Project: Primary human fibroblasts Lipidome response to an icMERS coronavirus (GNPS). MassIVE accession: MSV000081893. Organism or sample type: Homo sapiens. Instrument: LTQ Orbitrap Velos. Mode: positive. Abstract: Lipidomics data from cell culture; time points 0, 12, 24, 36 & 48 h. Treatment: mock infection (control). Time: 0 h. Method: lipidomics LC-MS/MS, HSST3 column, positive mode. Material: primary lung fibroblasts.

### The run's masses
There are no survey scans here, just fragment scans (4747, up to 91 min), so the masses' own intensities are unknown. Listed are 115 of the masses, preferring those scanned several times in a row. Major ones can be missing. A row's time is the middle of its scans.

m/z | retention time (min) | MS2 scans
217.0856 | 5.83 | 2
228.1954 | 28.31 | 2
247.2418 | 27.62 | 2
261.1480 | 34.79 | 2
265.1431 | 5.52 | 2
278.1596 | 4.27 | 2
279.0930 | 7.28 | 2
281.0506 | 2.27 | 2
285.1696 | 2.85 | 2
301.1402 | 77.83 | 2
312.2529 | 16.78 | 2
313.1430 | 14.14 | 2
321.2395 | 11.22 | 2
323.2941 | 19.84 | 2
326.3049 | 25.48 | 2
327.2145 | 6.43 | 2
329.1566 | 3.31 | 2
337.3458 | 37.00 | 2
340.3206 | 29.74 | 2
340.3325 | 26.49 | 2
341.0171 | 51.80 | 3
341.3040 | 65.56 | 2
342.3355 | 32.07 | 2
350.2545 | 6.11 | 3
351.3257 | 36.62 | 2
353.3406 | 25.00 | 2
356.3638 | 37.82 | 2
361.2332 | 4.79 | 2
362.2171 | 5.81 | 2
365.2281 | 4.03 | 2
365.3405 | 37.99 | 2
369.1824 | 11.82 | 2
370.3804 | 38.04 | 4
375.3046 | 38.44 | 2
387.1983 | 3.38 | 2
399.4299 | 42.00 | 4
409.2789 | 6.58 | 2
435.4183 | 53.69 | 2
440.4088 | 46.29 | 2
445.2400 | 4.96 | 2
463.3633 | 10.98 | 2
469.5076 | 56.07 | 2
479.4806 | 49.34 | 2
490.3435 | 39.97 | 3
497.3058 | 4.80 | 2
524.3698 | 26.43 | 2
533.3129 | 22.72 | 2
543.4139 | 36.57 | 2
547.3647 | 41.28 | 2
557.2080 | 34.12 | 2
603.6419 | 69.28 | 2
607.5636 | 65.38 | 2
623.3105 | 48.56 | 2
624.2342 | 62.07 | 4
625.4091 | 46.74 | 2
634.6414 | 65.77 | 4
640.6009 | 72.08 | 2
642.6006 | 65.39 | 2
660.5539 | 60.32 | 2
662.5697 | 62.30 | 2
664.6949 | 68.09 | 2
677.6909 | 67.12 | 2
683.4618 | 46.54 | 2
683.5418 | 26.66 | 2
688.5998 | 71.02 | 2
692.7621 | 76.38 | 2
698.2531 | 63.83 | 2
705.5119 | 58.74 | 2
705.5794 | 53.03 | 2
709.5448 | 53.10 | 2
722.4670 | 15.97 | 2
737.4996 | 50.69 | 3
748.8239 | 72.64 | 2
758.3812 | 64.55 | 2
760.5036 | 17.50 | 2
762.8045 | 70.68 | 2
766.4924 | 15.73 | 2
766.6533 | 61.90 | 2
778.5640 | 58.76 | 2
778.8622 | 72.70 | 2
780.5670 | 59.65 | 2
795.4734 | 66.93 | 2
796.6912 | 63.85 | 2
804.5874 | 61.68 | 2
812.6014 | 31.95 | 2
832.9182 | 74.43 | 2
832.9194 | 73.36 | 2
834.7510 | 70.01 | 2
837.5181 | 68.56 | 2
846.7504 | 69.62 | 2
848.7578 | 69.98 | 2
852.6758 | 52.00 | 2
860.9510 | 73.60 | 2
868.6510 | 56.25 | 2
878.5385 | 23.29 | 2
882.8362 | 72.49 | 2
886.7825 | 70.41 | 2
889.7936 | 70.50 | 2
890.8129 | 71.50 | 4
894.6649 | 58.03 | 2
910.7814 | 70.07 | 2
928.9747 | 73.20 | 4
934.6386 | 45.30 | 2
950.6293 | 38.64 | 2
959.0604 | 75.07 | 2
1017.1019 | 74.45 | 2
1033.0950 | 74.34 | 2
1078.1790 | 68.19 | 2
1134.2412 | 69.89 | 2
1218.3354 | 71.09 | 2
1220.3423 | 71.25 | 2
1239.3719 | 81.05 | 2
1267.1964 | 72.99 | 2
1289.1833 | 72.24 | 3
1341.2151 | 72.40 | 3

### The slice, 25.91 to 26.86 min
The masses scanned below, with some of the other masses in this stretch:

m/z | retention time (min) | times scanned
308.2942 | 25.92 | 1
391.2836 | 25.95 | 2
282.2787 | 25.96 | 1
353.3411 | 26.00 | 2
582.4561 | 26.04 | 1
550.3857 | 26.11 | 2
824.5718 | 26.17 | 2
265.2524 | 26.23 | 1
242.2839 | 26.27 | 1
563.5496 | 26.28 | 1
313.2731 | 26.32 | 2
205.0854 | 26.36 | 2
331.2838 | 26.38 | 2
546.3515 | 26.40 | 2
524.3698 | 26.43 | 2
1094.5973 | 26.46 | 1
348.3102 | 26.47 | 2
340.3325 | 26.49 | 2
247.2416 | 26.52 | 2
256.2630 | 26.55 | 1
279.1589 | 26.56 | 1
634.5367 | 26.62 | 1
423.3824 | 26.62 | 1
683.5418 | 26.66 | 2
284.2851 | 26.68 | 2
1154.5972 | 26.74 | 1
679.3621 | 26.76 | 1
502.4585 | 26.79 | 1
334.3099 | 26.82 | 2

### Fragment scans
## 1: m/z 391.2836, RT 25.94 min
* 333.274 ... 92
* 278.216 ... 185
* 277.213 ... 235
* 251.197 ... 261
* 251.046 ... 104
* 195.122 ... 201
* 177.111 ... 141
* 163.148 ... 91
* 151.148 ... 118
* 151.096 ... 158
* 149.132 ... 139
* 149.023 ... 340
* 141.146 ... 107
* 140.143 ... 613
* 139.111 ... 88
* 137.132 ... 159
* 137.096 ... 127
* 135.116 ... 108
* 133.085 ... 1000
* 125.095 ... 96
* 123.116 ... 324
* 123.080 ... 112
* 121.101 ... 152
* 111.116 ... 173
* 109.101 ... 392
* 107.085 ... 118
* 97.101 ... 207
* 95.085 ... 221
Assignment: C24H39O4+; most likely C24H38O4 as [M+H]+. No structure assigned.
Peaks: 95.085: C7H11+; 97.101: C7H13+; 107.085: C8H11+; 109.101: C8H13+; 111.116: C8H15+; 121.101: C9H13+; 123.080: C8H11O+; 123.116: C9H15+; 125.095: C8H13O+; 135.116: C10H15+; 137.096: C9H13O+; 137.132: C10H17+; 139.111: C9H15O+; 149.023: C8H5O3+; 149.132: C11H17+; 151.096: C6H15O4+; 151.148: C11H19+; 163.148: C12H19+

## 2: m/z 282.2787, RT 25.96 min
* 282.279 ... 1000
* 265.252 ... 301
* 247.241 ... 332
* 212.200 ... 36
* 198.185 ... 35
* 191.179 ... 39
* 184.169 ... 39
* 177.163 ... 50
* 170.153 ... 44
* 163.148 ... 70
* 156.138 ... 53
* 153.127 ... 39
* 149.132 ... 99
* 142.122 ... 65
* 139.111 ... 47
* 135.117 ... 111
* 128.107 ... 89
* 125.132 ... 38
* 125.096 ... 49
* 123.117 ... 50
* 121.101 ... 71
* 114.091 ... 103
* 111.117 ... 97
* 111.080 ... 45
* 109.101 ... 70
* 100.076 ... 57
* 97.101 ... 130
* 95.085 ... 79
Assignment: C18H35NO, seen as [M+H]+: FA 18:1 amide. Class: fatty acid amide.
Peaks: 95.085: C7H11+ loss of C11H25NO; 97.101: C7H13+ loss of C11H23NO; 100.076: C5H10NO+ loss of C13H26; 109.101: C8H13+ loss of C10H23NO; 111.080: C7H11O+ loss of C11H25N; 111.117: C8H15+ loss of C10H21NO; 114.091: C6H12NO+ loss of C12H24; 121.101: C9H13+; 123.117: C9H15+ loss of C9H21NO; 125.096: C8H13O+ loss of C10H23N; 125.132: C9H17+ loss of C9H19NO; 128.107: C7H14NO+ loss of C11H22; 135.117: C10H15+; 139.111: C9H15O+ loss of C9H21N; 142.122: C8H16NO+ loss of C10H20; 149.132: C11H17+; 153.127: C10H17O+ loss of C8H19N; 156.138: C9H18NO+ loss of C9H18; 170.153: C10H20NO+ loss of C8H16; 184.169: C11H22NO+ loss of C7H14; 198.185: C12H24NO+ loss of C6H12; 212.200: C13H26NO+ loss of C5H10; 247.241: C18H31+ loss of H2O + NH3; 265.252: C18H33O+ loss of NH3; 282.279: C18H36NO+ (precursor)

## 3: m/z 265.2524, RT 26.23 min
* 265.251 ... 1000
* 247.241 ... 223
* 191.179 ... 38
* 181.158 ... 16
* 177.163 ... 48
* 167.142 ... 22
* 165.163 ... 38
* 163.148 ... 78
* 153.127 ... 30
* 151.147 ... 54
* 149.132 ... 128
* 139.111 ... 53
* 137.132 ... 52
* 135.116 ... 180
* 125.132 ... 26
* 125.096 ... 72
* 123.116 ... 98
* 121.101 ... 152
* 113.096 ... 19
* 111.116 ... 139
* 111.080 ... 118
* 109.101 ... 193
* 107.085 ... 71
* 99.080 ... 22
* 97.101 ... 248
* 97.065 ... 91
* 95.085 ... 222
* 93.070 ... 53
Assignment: The ion is C18H33O+. Likely class: Fatty Acyls.
Peaks: 93.070: C7H9+ loss of C11H24O; 95.085: C7H11+ loss of C11H22O; 97.065: C6H9O+ loss of C12H24; 97.101: C7H13+ loss of C11H20O; 99.080: C6H11O+ loss of C12H22; 107.085: C8H11+ loss of C10H22O; 109.101: C8H13+ loss of C10H20O; 111.080: C7H11O+ loss of C11H22; 111.116: C8H15+ loss of C10H18O; 113.096: C7H13O+ loss of C11H20; 121.101: C9H13+ loss of C9H20O; 123.116: C9H15+ loss of C9H18O; 125.096: C8H13O+ loss of C10H20; 125.132: C9H17+ loss of C9H16O; 135.116: C10H15+ loss of C8H18O; 137.132: C10H17+ loss of C8H16O; 139.111: C9H15O+ loss of C9H18; 149.132: C11H17+ loss of C7H16O; 151.147: C11H19+ loss of C7H14O; 153.127: C10H17O+ loss of C8H16; 163.148: C12H19+ loss of C6H14O; 165.163: C12H21+ loss of C6H12O; 167.142: C11H19O+ loss of C7H14; 177.163: C13H21+ loss of C5H12O; 181.158: C12H21O+ loss of C6H12; 191.179: C14H23+ loss of C4H10O; 247.241: C18H31+ loss of H2O; 265.251: C18H33O+ (precursor)

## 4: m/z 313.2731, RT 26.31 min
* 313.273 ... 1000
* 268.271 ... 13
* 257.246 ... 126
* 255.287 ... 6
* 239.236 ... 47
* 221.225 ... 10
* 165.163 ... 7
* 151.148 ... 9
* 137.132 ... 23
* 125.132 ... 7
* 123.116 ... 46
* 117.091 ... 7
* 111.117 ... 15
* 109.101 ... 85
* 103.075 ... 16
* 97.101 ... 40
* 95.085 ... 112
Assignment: Likely the lipid MG 16:0 (C19H38O4, [M+H-H2O]+).
Peaks: 95.085: C7H11+; 97.101: C7H13+; 103.075: C5H11O2+; 109.101: C8H13+; 111.117: C8H15+; 117.091: C6H13O2+ loss of C13H24O; 123.116: C9H15+ loss of C10H22O3; 125.132: C9H17+ loss of C10H20O3; 137.132: C10H17+ loss of C9H20O3; 151.148: C11H19+ loss of C8H18O3; 165.163: C12H21+ loss of C7H16O3; 221.225: C16H29+ loss of C3H8O3; 239.236: C16H31O+ loss of C3H6O2; 257.246: C16H33O2+ loss of C3H4O; 313.273: C19H37O3+ (precursor)

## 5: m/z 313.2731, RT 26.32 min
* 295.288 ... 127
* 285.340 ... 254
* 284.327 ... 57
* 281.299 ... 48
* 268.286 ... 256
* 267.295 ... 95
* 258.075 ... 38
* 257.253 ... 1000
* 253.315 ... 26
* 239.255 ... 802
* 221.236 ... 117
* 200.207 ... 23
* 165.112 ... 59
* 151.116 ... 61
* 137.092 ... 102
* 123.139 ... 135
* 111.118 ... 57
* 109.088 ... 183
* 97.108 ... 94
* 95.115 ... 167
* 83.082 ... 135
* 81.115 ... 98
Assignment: The ion is C19H37O3+. This scan alone may not settle the call. Much of the strong signal is not assigned to this ion.

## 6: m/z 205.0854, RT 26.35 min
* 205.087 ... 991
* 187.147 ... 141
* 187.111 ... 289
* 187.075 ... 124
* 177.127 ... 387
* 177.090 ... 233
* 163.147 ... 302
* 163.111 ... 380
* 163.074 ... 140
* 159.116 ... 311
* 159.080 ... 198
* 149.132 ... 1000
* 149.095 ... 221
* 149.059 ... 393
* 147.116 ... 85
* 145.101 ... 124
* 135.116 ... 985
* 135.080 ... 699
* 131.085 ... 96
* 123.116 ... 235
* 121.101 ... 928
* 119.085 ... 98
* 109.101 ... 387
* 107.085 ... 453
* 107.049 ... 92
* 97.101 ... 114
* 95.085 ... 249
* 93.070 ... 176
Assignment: The ion is C12H13O3+.

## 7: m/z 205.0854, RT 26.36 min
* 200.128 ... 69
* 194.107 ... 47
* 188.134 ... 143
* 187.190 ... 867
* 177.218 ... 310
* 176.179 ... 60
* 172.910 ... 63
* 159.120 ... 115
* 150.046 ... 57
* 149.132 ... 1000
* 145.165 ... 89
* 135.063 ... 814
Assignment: The ion is C12H13O3+. This scan alone may not settle the call. Much of the strong signal is not assigned to this ion.

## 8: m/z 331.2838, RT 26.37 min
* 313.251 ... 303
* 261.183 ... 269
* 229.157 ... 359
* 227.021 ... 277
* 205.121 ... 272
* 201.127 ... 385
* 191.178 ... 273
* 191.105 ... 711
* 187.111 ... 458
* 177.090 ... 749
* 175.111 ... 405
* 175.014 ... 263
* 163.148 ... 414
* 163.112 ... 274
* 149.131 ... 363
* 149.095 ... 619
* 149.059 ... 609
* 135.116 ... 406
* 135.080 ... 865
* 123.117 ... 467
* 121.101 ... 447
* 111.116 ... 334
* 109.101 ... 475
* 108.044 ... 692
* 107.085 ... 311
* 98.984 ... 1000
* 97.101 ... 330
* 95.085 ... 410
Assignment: Best ion formula, uncertain: C19H39O4+. This scan alone may not settle the call.

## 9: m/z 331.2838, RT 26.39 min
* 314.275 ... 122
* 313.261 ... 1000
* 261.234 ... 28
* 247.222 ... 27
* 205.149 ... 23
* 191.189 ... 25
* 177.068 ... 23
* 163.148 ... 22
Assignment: Best ion formula, uncertain: C19H39O4+. This scan alone may not settle the call. Much of the strong signal is not assigned to this ion.

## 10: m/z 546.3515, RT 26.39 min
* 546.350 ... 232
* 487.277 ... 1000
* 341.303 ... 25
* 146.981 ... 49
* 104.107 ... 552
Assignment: Likely the lipid LPC 18:0 (C26H54NO7P, [M+Na]+).
Peaks: 104.107: C5H14NO+; 146.981: C2H5NaO4P+; 487.277: C23H45NaO7P+ loss of C3H9N; 546.350: C26H54NNaO7P+ (precursor)

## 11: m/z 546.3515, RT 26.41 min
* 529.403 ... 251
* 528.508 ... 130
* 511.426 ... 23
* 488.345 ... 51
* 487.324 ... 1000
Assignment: The ion is C26H54NNaO7P+. This scan alone may not settle the call. Much of the strong signal is not assigned to this ion.

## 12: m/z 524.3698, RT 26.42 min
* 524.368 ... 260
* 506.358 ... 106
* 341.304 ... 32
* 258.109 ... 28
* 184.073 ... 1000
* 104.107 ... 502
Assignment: Elutes with scan 10, and together they fit one molecule, C26H54NO7P, as [M+Na]+ there and [M+H]+ here. lysophosphatidylcholine; LPC 18:0; C26H54NO7P; [M+H]+.
Peaks: 104.107: C5H14NO+; 184.073: C5H15NO4P+; 506.358: C26H53NO6P+ loss of H2O; 524.368: C26H55NO7P+ (precursor)

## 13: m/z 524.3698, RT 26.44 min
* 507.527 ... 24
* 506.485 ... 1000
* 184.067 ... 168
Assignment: Comes out with scan 10, and together they fit one molecule, C26H54NO7P, as [M+Na]+ there and [M+H]+ here. That would make the ion C26H55NO7P+.

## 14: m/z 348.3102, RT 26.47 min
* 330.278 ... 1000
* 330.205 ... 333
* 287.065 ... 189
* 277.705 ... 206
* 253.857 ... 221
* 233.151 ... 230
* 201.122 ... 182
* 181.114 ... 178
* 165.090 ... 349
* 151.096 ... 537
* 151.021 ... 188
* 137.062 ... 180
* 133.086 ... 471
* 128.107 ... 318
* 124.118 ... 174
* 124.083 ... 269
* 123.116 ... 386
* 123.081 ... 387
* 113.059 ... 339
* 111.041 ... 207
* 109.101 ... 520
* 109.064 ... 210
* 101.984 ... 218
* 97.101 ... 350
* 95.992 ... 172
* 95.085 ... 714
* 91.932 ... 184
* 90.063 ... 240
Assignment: Low-mass fragments fit 123.116 C9H15+, 123.081 C8H11O+, 109.101 C8H13+, 97.101 C7H13+, 95.085 C7H11+. Ranked ion formulas (unconfirmed): C19H42NO4+, score 0.42.

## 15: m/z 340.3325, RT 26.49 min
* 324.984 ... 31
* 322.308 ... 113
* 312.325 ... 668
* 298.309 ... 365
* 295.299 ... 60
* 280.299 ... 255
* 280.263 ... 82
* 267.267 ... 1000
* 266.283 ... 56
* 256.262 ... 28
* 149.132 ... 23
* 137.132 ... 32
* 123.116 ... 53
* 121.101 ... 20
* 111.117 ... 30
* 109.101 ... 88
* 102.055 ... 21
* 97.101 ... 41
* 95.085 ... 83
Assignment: Low-mass fragments fit 123.116 C9H15+, 109.101 C8H13+, 95.085 C7H11+.

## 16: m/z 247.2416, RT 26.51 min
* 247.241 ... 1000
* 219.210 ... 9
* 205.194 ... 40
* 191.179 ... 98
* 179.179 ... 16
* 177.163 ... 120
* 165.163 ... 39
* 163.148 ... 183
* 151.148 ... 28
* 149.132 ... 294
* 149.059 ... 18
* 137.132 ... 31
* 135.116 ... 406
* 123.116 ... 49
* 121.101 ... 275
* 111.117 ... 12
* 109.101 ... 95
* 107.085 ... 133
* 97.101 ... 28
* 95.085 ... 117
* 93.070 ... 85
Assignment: The ion is C18H31+.
Peaks: 93.070: C7H9+ loss of C11H22; 95.085: C7H11+ loss of C11H20; 97.101: C7H13+ loss of C11H18; 107.085: C8H11+ loss of C10H20; 109.101: C8H13+ loss of C10H18; 121.101: C9H13+ loss of C9H18; 123.116: C9H15+ loss of C9H16; 135.116: C10H15+ loss of C8H16; 137.132: C10H17+ loss of C8H14; 149.132: C11H17+ loss of C7H14; 151.148: C11H19+ loss of C7H12; 163.148: C12H19+ loss of C6H12; 165.163: C12H21+ loss of C6H10; 177.163: C13H21+ loss of C5H10; 179.179: C13H23+ loss of C5H8; 191.179: C14H23+ loss of C4H8; 205.194: C15H25+ loss of C3H6; 247.241: C18H31+ (precursor)

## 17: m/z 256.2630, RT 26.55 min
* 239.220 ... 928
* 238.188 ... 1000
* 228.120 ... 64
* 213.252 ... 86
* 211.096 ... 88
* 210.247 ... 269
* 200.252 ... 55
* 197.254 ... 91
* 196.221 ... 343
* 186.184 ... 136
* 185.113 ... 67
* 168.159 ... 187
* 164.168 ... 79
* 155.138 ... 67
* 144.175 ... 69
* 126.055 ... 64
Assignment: Best ion formula, uncertain: C16H34NO+.

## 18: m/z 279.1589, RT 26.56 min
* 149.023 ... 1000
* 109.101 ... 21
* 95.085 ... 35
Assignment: Dibutyl phthalate, C16H22O4, [M+H]+, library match (level 2). SMILES CCCCOC(=O)c1ccccc1C(=O)OCCCC Stereochemistry is not determined. Belongs to Benzene and substituted derivatives.
Peaks: 95.085: C7H11+ loss of C9H12O4; 109.101: C8H13+ loss of C8H10O4; 149.023: C8H5O3+ loss of C8H18O

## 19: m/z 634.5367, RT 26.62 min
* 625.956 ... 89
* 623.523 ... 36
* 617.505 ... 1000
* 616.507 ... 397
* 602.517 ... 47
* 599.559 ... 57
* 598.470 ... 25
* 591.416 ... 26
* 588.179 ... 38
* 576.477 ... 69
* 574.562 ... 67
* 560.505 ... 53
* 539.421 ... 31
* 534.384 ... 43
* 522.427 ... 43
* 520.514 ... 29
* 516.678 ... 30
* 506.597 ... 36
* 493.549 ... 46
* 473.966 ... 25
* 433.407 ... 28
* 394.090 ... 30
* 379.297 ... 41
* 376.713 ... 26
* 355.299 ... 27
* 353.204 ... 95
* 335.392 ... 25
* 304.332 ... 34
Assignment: Best ion formula, uncertain: C39H72NO5+.

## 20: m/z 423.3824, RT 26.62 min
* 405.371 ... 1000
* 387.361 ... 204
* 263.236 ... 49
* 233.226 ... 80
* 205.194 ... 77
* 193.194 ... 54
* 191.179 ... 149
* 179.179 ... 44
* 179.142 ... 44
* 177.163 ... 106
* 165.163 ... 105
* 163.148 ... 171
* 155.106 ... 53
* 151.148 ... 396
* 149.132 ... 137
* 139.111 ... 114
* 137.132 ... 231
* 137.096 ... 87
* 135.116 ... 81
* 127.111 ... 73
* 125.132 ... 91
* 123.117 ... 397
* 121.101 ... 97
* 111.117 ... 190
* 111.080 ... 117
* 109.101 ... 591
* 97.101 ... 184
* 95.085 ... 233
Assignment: The ion is C27H51O3+.
Peaks: 95.085: C7H11+; 97.101: C7H13+; 109.101: C8H13+; 111.080: C7H11O+; 111.117: C8H15+; 121.101: C9H13+; 123.117: C9H15+; 125.132: C9H17+; 127.111: C8H15O+; 135.116: C10H15+; 137.096: C9H13O+; 137.132: C10H17+; 139.111: C9H15O+; 149.132: C11H17+; 151.148: C11H19+; 155.106: C9H15O2+; 163.148: C12H19+; 165.163: C12H21+; 177.163: C13H21+; 179.142: C12H19O+; 179.179: C13H23+; 191.179: C14H23+; 193.194: C14H25+; 205.194: C15H25+; 233.226: C17H29+ loss of C10H22O3; 263.236: C18H31O+ loss of C9H20O2; 387.361: C27H47O+ loss of 2 H2O; 405.371: C27H49O2+ loss of H2O

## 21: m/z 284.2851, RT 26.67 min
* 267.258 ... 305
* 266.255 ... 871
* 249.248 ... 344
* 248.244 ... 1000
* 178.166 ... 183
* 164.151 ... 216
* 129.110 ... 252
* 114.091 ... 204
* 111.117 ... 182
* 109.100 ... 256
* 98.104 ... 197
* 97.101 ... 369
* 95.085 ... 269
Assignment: Unassigned.

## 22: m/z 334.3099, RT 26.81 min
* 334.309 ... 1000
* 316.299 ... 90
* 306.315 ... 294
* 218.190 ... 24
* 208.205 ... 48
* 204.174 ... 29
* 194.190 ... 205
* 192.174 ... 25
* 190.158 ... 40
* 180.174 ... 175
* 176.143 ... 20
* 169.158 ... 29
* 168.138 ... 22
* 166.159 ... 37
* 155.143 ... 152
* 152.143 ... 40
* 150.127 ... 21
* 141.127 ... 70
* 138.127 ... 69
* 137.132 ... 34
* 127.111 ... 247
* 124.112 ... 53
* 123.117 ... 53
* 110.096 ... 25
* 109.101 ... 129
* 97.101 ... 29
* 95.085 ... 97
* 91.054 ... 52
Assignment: The ion is C22H40NO+.
Peaks: 91.054: C7H7+; 95.085: C7H11+; 97.101: C7H13+; 109.101: C8H13+; 110.096: C7H12N+; 123.117: C9H15+; 124.112: C8H14N+; 127.111: C8H15O+; 137.132: C10H17+ loss of C12H23NO; 138.127: C9H16N+ loss of C13H24O; 141.127: C9H17O+ loss of C13H23N; 150.127: C10H16N+ loss of C12H24O; 152.143: C10H18N+ loss of C12H22O; 155.143: C10H19O+ loss of C12H21N; 166.159: C11H20N+ loss of C11H20O; 168.138: C10H18NO+ loss of C12H22; 169.158: C11H21O+ loss of C11H19N; 176.143: C12H18N+ loss of C10H22O; 180.174: C12H22N+ loss of C10H18O; 190.158: C13H20N+ loss of C9H20O; 192.174: C13H22N+ loss of C9H18O; 194.190: C13H24N+ loss of C9H16O; 204.174: C14H22N+ loss of C8H18O; 208.205: C14H26N+ loss of C8H14O; 218.190: C15H24N+ loss of C7H16O; 306.315: C21H40N+ loss of CO; 316.299: C22H38N+ loss of H2O; 334.309: C22H40NO+ (precursor)

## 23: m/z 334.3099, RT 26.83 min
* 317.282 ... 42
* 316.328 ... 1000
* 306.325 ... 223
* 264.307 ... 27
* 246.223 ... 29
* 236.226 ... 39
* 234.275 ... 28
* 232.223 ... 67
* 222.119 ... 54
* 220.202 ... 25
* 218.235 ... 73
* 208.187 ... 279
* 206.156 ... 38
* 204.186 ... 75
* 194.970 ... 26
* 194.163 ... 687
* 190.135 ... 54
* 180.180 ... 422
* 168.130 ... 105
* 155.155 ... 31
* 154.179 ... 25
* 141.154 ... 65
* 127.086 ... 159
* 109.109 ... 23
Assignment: The ion is C22H40NO+. This scan alone may not settle the call. Much of the strong signal is not assigned to this ion.

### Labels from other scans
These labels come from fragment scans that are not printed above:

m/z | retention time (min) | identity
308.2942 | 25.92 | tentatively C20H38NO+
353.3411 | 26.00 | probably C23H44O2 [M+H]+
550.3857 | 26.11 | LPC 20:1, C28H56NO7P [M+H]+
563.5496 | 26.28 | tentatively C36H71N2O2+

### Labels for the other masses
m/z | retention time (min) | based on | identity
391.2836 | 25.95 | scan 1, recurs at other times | probably C24H38O4 [M+H]+ (perhaps background, or a peak's tail)
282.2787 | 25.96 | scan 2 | putatively FA 18:1 amide, C18H35NO [M+H]+, usually a lab contaminant
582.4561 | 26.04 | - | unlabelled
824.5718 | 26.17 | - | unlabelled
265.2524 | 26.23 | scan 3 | C18H33O+
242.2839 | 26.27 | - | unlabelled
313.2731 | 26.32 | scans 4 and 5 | likely MG 16:0, C19H38O4 [M+H-H2O]+
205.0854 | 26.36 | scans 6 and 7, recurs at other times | probably C12H13O3+ (perhaps background, or a peak's tail)
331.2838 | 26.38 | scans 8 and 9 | tentatively C19H39O4+
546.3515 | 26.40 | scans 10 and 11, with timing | probably [M+Na]+ of the molecule that gives 524.3698 (LPC 18:0)
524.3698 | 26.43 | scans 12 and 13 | LPC 18:0, C26H54NO7P [M+H]+
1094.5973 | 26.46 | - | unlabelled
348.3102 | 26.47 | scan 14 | unlabelled
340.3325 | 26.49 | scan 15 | unlabelled
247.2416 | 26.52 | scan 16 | C18H31+
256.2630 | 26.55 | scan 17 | tentatively C16H34NO+
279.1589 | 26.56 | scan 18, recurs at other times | putatively Dibutyl phthalate or an isomer, C16H22O4 [M+H]+, usually a lab contaminant (perhaps background, or a peak's tail)
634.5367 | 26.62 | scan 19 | tentatively C39H72NO5+
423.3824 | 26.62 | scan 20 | C27H51O3+
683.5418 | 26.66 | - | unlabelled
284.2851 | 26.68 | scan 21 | unlabelled
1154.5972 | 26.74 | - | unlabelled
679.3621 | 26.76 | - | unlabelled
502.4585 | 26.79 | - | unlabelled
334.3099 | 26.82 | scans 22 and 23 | C22H40NO+

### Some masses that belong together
- At 26.43 min, 2 masses probably come from one molecule, LPC 18:0 (C26H54NO7P): 524.3698 [M+H]+ and 546.3515 [M+Na]+.